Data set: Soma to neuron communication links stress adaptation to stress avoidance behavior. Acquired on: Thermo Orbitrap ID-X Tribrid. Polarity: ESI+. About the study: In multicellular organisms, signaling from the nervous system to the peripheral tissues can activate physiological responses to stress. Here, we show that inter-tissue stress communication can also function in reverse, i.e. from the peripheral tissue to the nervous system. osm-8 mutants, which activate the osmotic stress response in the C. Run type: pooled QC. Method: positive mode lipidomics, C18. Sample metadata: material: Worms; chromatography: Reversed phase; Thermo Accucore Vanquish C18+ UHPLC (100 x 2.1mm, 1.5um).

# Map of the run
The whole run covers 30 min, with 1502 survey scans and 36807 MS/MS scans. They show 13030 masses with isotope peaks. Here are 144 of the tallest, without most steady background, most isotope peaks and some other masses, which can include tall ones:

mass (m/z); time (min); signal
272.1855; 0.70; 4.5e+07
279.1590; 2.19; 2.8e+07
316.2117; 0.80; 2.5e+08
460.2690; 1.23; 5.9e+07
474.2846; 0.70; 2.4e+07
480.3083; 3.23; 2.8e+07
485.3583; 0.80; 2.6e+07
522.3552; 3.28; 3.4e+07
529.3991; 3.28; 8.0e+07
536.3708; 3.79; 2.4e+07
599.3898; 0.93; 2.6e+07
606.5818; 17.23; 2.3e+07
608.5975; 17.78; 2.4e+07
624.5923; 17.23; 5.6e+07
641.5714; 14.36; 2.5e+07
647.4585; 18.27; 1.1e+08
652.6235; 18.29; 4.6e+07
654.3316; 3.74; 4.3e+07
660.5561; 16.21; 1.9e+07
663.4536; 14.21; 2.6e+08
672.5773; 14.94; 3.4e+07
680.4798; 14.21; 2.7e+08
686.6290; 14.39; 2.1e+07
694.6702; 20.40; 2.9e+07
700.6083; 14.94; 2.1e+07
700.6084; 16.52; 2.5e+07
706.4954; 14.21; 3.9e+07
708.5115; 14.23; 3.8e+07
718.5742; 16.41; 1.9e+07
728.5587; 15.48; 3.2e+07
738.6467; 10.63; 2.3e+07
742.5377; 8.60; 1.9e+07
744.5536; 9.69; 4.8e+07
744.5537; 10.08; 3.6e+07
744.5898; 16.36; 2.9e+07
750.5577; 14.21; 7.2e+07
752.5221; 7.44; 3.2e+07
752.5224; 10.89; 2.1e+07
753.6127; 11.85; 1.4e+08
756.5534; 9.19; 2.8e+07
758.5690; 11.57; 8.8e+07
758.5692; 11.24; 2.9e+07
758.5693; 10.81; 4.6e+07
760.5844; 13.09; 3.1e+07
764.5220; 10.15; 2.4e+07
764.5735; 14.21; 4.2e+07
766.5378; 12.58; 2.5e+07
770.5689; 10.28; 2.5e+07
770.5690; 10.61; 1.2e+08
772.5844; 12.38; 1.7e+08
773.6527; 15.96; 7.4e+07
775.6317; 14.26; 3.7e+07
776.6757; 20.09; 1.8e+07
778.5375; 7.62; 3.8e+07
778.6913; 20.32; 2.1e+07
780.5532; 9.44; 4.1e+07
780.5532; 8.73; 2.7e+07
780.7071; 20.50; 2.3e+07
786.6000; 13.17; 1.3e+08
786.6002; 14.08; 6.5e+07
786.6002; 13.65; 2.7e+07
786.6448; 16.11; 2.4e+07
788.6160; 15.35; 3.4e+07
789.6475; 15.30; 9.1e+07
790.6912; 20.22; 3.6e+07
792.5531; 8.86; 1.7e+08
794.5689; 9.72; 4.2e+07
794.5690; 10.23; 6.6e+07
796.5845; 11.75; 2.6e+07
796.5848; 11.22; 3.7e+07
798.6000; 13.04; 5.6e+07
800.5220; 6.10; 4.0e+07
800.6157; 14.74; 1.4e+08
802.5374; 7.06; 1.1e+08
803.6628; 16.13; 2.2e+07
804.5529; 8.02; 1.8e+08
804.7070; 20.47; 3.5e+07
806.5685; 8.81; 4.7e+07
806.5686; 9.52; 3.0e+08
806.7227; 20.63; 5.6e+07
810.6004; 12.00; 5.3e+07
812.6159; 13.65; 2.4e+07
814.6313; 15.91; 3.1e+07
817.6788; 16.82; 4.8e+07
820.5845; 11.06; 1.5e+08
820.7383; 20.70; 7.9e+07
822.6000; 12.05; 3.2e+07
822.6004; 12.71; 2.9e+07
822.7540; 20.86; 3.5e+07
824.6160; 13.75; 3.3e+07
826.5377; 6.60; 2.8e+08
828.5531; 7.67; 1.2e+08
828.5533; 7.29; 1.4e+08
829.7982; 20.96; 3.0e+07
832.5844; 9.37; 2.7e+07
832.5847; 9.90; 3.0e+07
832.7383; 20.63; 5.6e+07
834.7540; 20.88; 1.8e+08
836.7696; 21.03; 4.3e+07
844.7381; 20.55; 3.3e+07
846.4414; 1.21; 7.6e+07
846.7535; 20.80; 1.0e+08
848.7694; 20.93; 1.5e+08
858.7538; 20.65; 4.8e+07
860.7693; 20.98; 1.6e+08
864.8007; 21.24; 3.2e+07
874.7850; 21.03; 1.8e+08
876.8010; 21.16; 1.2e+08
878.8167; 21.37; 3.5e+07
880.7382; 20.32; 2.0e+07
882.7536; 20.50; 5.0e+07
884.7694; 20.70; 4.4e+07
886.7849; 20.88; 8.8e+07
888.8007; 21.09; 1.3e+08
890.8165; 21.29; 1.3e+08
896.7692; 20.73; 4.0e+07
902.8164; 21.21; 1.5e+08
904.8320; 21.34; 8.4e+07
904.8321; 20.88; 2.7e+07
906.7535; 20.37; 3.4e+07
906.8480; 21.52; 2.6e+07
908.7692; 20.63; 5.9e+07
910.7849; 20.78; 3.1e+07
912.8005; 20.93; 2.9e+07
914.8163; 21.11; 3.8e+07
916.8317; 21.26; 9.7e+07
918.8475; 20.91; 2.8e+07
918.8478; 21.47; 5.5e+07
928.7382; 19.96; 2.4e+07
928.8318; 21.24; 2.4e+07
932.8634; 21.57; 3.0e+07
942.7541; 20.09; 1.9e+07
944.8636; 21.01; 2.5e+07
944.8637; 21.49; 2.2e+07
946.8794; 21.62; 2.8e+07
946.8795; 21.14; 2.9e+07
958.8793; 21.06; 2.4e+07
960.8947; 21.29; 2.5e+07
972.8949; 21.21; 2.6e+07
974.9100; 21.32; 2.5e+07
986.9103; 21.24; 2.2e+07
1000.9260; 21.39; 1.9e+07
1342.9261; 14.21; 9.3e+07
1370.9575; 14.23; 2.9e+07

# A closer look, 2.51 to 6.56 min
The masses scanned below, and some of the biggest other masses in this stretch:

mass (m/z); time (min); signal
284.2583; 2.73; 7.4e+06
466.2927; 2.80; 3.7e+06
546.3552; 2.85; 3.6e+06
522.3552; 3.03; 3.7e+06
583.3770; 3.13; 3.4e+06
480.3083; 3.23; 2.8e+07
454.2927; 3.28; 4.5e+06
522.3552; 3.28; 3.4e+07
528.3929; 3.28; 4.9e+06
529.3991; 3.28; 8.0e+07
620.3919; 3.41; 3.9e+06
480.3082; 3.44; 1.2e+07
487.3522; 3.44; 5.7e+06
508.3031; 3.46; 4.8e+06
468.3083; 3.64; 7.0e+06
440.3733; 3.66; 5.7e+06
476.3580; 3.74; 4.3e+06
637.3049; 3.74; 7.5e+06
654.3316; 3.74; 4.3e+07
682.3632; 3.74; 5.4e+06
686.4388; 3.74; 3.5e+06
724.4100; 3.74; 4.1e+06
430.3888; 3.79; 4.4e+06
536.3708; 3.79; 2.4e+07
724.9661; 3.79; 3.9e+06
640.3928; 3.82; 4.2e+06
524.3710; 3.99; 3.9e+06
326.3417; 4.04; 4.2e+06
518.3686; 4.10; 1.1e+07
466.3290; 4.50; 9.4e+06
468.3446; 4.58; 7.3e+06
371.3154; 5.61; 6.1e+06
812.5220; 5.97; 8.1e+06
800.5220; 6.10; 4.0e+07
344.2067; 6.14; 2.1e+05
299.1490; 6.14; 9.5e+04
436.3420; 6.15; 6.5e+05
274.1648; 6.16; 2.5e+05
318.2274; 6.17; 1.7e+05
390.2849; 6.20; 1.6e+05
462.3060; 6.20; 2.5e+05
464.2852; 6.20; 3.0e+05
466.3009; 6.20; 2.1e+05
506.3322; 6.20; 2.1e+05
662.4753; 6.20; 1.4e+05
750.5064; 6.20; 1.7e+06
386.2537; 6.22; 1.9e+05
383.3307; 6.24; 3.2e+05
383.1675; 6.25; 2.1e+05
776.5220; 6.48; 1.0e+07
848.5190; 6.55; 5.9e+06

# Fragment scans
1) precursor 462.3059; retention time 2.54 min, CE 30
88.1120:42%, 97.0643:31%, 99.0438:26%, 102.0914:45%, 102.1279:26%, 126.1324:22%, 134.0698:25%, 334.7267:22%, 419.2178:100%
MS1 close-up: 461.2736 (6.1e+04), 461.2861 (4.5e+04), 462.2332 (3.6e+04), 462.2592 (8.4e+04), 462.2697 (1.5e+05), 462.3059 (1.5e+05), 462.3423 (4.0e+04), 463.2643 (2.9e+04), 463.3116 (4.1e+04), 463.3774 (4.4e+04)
Fragments with one fitting formula: 102.1279 C6H16N+, 102.0914 C5H12NO+, 99.0438 C5H7O2+, 97.0643 C6H9O+, 88.1120 C5H14N+. No formula scored well. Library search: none. The spectrum may be mixed.

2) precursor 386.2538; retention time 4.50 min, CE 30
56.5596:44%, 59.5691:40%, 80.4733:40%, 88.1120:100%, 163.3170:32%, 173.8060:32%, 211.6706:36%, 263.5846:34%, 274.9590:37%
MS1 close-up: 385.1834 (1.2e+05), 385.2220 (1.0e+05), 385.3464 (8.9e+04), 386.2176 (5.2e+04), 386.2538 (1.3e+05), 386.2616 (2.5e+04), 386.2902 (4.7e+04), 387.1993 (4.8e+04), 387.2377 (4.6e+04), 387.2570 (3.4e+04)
Ion formula probably C20H36NO6+. This scan alone may not settle the call. Much of the strong signal is not assigned to this ion. The spectrum may be mixed.

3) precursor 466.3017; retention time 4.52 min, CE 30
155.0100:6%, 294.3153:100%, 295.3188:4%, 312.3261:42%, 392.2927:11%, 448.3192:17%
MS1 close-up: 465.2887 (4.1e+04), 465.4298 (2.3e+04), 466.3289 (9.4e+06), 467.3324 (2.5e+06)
Formula candidates: C22H44NO9+ 0.31. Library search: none. The spectrum may be mixed.

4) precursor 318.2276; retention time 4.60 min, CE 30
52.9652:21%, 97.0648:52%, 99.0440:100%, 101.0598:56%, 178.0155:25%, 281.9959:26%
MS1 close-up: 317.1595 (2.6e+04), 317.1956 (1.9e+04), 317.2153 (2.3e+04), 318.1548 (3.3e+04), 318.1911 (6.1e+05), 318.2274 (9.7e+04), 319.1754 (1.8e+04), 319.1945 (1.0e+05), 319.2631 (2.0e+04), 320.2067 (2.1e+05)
Ion formula probably C16H32NO5+. The spectrum may be mixed.
Assigned peaks: 97.0648 = C6H9O+; 99.0440 = C5H7O2+; 101.0598 = C5H9O2+

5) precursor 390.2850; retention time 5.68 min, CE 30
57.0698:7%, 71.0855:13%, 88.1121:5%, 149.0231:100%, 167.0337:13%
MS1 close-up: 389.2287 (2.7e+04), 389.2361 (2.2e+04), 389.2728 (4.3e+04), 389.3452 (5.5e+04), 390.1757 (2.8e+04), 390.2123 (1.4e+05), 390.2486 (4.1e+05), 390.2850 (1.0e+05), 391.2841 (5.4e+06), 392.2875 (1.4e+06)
Ion formula probably C20H40NO6+. Another ion of the same compound would help confirm this. The spectrum may be mixed.
Assigned peaks: 57.0698 = C4H9+; 71.0855 = C5H11+; 88.1121 = C5H14N+; 149.0231 = C8H5O3+; 167.0337 = C8H7O4+

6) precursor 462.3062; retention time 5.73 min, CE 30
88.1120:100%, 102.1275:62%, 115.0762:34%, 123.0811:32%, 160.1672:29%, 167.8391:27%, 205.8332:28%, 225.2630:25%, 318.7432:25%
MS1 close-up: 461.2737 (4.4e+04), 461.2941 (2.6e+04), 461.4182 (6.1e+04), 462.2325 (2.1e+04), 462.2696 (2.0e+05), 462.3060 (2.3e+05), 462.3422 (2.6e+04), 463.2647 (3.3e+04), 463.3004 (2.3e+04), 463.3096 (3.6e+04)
Fragments with one fitting formula: 102.1275 C6H16N+, 88.1120 C5H14N+. No formula scored well. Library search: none. The spectrum may be mixed.

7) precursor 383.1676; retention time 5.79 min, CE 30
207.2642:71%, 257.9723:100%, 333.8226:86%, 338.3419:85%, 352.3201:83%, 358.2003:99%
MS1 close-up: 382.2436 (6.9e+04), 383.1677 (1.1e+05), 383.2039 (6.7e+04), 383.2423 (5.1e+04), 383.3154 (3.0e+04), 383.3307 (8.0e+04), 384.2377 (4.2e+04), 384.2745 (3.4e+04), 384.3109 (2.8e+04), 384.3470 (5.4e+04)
Ion formula probably C17H28NaO8+. Another ion of the same compound would help confirm this. The spectrum may be mixed.

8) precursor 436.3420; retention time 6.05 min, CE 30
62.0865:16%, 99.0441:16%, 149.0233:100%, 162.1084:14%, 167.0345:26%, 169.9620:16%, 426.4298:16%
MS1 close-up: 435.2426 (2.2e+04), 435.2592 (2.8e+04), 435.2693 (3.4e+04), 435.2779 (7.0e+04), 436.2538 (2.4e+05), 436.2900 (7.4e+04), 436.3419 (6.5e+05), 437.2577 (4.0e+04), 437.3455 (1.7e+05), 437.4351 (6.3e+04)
Ion formula probably C26H46NO4+.
Assigned peaks: 99.0441 = C5H7O2+; 149.0233 = C8H5O3+; 167.0345 = C8H7O4+
Candidates for C26H42O4 [M+NH4]+, with the chance of each: Dinonyl phthalate, CCCCCCCCCOC(=O)c1ccccc1C(=O)OCCCCCCCCC 10%; bis(2-ethylheptyl) benzene-1,2-dicarboxylate, CCCCCC(CC)COC(=O)c1ccccc1C(=O)OCC(CC)CCCCC 6%; 2-octadecoxycarbonylbenzoic acid, CCCCCCCCCCCCCCCCCCOC(=O)c1ccccc1C(=O)O 4%; Octyl decyl phthalate, CCCCCCCCCCOC(=O)c1ccccc1C(=O)OCCCCCCCC 3%; none of these 77%

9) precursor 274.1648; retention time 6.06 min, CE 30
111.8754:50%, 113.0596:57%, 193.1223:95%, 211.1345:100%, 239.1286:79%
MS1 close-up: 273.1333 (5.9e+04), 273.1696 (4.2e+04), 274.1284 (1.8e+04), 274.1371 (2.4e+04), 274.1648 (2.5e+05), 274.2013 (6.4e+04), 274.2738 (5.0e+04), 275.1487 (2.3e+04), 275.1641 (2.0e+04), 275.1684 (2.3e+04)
Ion formula probably C13H24NO5+.

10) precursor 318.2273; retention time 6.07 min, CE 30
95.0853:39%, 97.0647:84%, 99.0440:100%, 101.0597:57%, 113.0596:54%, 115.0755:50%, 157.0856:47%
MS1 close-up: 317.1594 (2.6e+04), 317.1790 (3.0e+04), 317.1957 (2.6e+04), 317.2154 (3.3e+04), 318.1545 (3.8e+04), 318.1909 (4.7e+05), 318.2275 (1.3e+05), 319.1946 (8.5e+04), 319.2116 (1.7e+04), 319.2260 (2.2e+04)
Ion formula probably C16H32NO5+. The spectrum may be mixed.
Assigned peaks: 95.0853 = C7H11+; 97.0647 = C6H9O+; 99.0440 = C5H7O2+; 101.0597 = C5H9O2+; 113.0596 = C6H9O2+; 115.0755 = C6H11O2+; 157.0856 = C8H13O3+

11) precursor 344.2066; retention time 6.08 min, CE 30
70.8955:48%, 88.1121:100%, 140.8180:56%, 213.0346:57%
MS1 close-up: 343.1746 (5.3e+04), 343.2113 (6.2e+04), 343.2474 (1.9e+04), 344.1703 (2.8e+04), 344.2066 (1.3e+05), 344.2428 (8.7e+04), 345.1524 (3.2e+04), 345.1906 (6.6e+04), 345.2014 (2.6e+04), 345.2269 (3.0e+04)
Ion formula probably C17H30NO6+. Another ion of the same compound would help confirm this. Much of the strong signal is not assigned to this ion.

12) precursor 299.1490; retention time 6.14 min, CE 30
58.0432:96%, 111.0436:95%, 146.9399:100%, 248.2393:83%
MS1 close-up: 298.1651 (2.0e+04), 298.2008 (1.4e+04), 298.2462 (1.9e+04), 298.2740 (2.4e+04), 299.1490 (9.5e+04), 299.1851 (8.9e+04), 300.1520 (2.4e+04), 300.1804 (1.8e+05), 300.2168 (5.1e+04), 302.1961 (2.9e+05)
Ion formula probably C15H23O6+. Another ion of the same compound would help confirm this. Much of the strong signal is not assigned to this ion.

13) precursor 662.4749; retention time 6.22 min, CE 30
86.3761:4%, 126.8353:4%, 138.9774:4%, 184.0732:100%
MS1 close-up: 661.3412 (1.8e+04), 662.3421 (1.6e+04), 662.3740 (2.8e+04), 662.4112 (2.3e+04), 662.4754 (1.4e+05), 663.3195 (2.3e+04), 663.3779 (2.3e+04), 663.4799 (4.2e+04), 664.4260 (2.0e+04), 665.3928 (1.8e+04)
Likely formula C35H68NO8P ([M+H]+, ion C35H69NO8P+).
Assigned peaks: 184.0732 = C5H15NO4P+

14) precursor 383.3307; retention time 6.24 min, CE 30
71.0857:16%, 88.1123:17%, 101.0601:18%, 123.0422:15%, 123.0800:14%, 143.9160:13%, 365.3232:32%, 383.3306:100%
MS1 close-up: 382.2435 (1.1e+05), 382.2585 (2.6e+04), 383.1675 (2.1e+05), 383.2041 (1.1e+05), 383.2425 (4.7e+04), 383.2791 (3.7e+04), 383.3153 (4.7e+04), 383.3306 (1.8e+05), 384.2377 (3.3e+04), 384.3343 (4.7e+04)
Composition C27H43O+; not identified further. This scan alone may not settle the call. The spectrum may be mixed.

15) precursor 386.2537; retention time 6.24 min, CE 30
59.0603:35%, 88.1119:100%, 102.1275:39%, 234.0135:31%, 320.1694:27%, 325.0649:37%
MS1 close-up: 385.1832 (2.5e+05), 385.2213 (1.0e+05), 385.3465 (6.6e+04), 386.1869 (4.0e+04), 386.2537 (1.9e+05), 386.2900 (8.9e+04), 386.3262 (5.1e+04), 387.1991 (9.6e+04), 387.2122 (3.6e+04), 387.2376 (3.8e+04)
Composition C20H36NO6+; not identified further. This scan alone may not settle the call. The spectrum may be mixed.

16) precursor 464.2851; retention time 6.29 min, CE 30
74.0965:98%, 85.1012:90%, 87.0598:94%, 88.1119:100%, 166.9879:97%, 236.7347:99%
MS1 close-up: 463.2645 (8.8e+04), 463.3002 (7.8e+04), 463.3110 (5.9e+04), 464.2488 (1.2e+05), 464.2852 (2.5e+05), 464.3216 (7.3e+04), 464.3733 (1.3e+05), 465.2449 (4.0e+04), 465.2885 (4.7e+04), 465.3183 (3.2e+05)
Ion formula probably C22H42NO9+. Another ion of the same compound would help confirm this. Much of the strong signal is not assigned to this ion. The spectrum may be mixed.

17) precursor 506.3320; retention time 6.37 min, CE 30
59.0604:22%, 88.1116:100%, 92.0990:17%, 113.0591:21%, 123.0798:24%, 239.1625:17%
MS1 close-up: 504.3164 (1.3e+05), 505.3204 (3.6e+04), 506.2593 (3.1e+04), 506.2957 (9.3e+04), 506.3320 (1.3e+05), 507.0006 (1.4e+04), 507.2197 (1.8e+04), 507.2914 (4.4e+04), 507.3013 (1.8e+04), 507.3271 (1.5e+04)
Fragments with one fitting formula: 123.0798 C8H11O+, 113.0591 C6H9O2+, 88.1116 C5H14N+, 59.0604 C2H7N2+. No formula scored well. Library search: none. The spectrum may be mixed.

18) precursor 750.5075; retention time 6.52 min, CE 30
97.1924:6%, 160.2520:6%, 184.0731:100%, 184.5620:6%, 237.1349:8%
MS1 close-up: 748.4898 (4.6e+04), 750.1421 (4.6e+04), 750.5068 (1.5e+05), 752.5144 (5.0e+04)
Composition C42H73NO8P+; not identified further. Class: Glycerophospholipids. This scan alone may not settle the call.
Assigned peaks: 184.0731 = C5H15NO4P+

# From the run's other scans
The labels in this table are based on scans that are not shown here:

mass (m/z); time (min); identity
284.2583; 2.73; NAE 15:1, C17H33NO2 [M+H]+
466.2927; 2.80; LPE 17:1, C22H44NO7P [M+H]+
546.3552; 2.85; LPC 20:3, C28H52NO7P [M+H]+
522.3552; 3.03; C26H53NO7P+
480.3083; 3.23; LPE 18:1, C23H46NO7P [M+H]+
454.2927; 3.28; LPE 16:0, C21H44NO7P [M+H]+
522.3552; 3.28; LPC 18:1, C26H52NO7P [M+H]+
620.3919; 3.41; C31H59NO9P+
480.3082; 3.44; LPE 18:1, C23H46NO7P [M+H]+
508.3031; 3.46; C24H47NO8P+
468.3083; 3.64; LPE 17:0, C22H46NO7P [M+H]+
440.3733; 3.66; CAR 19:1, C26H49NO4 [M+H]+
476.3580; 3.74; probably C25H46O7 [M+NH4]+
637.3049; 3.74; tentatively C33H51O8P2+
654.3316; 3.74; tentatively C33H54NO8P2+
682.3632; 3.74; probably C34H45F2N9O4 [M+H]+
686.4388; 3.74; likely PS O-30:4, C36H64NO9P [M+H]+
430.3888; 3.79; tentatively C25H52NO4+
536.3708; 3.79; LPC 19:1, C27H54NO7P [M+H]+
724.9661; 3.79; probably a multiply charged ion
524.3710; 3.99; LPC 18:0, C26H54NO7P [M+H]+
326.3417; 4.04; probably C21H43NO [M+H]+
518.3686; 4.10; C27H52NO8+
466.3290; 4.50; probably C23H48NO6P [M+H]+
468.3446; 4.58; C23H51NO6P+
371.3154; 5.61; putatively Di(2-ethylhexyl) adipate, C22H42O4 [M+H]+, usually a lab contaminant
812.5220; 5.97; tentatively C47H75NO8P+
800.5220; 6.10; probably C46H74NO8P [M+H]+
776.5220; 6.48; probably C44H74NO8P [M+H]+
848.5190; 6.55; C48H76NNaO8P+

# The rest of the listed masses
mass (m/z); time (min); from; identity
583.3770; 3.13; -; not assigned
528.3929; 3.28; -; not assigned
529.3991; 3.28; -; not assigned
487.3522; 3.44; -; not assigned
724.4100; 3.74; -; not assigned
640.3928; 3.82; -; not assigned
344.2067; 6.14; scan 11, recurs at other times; tentatively C17H30NO6+ (the spectrum may be mixed) (perhaps background, or a peak's tail)
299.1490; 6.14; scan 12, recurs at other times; tentatively C15H23O6+ (the spectrum may be mixed) (perhaps background, or a peak's tail)
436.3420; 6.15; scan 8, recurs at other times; tentatively C26H46NO4+ (perhaps background, or a peak's tail)
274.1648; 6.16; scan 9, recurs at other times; tentatively C13H24NO5+ (perhaps background, or a peak's tail)
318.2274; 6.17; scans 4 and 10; tentatively C16H32NO5+ (the spectrum may be mixed)
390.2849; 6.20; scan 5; tentatively C20H40NO6+ (the spectrum may be mixed)
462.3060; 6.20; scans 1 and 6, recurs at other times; not assigned (perhaps background, or a peak's tail)
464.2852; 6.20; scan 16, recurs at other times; tentatively C22H42NO9+ (the spectrum may be mixed) (perhaps background, or a peak's tail)
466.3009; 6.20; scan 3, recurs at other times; not assigned (perhaps background, or a peak's tail)
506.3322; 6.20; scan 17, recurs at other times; not assigned (perhaps background, or a peak's tail)
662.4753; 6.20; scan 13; probably C35H68NO8P [M+H]+
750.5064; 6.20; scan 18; probably C42H73NO8P+
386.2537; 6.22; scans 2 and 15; tentatively C20H36NO6+ (the spectrum may be mixed)
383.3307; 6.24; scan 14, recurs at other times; probably C27H43O+ (the spectrum may be mixed) (perhaps background, or a peak's tail)
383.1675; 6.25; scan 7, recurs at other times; tentatively C17H28NaO8+ (the spectrum may be mixed) (perhaps background, or a peak's tail)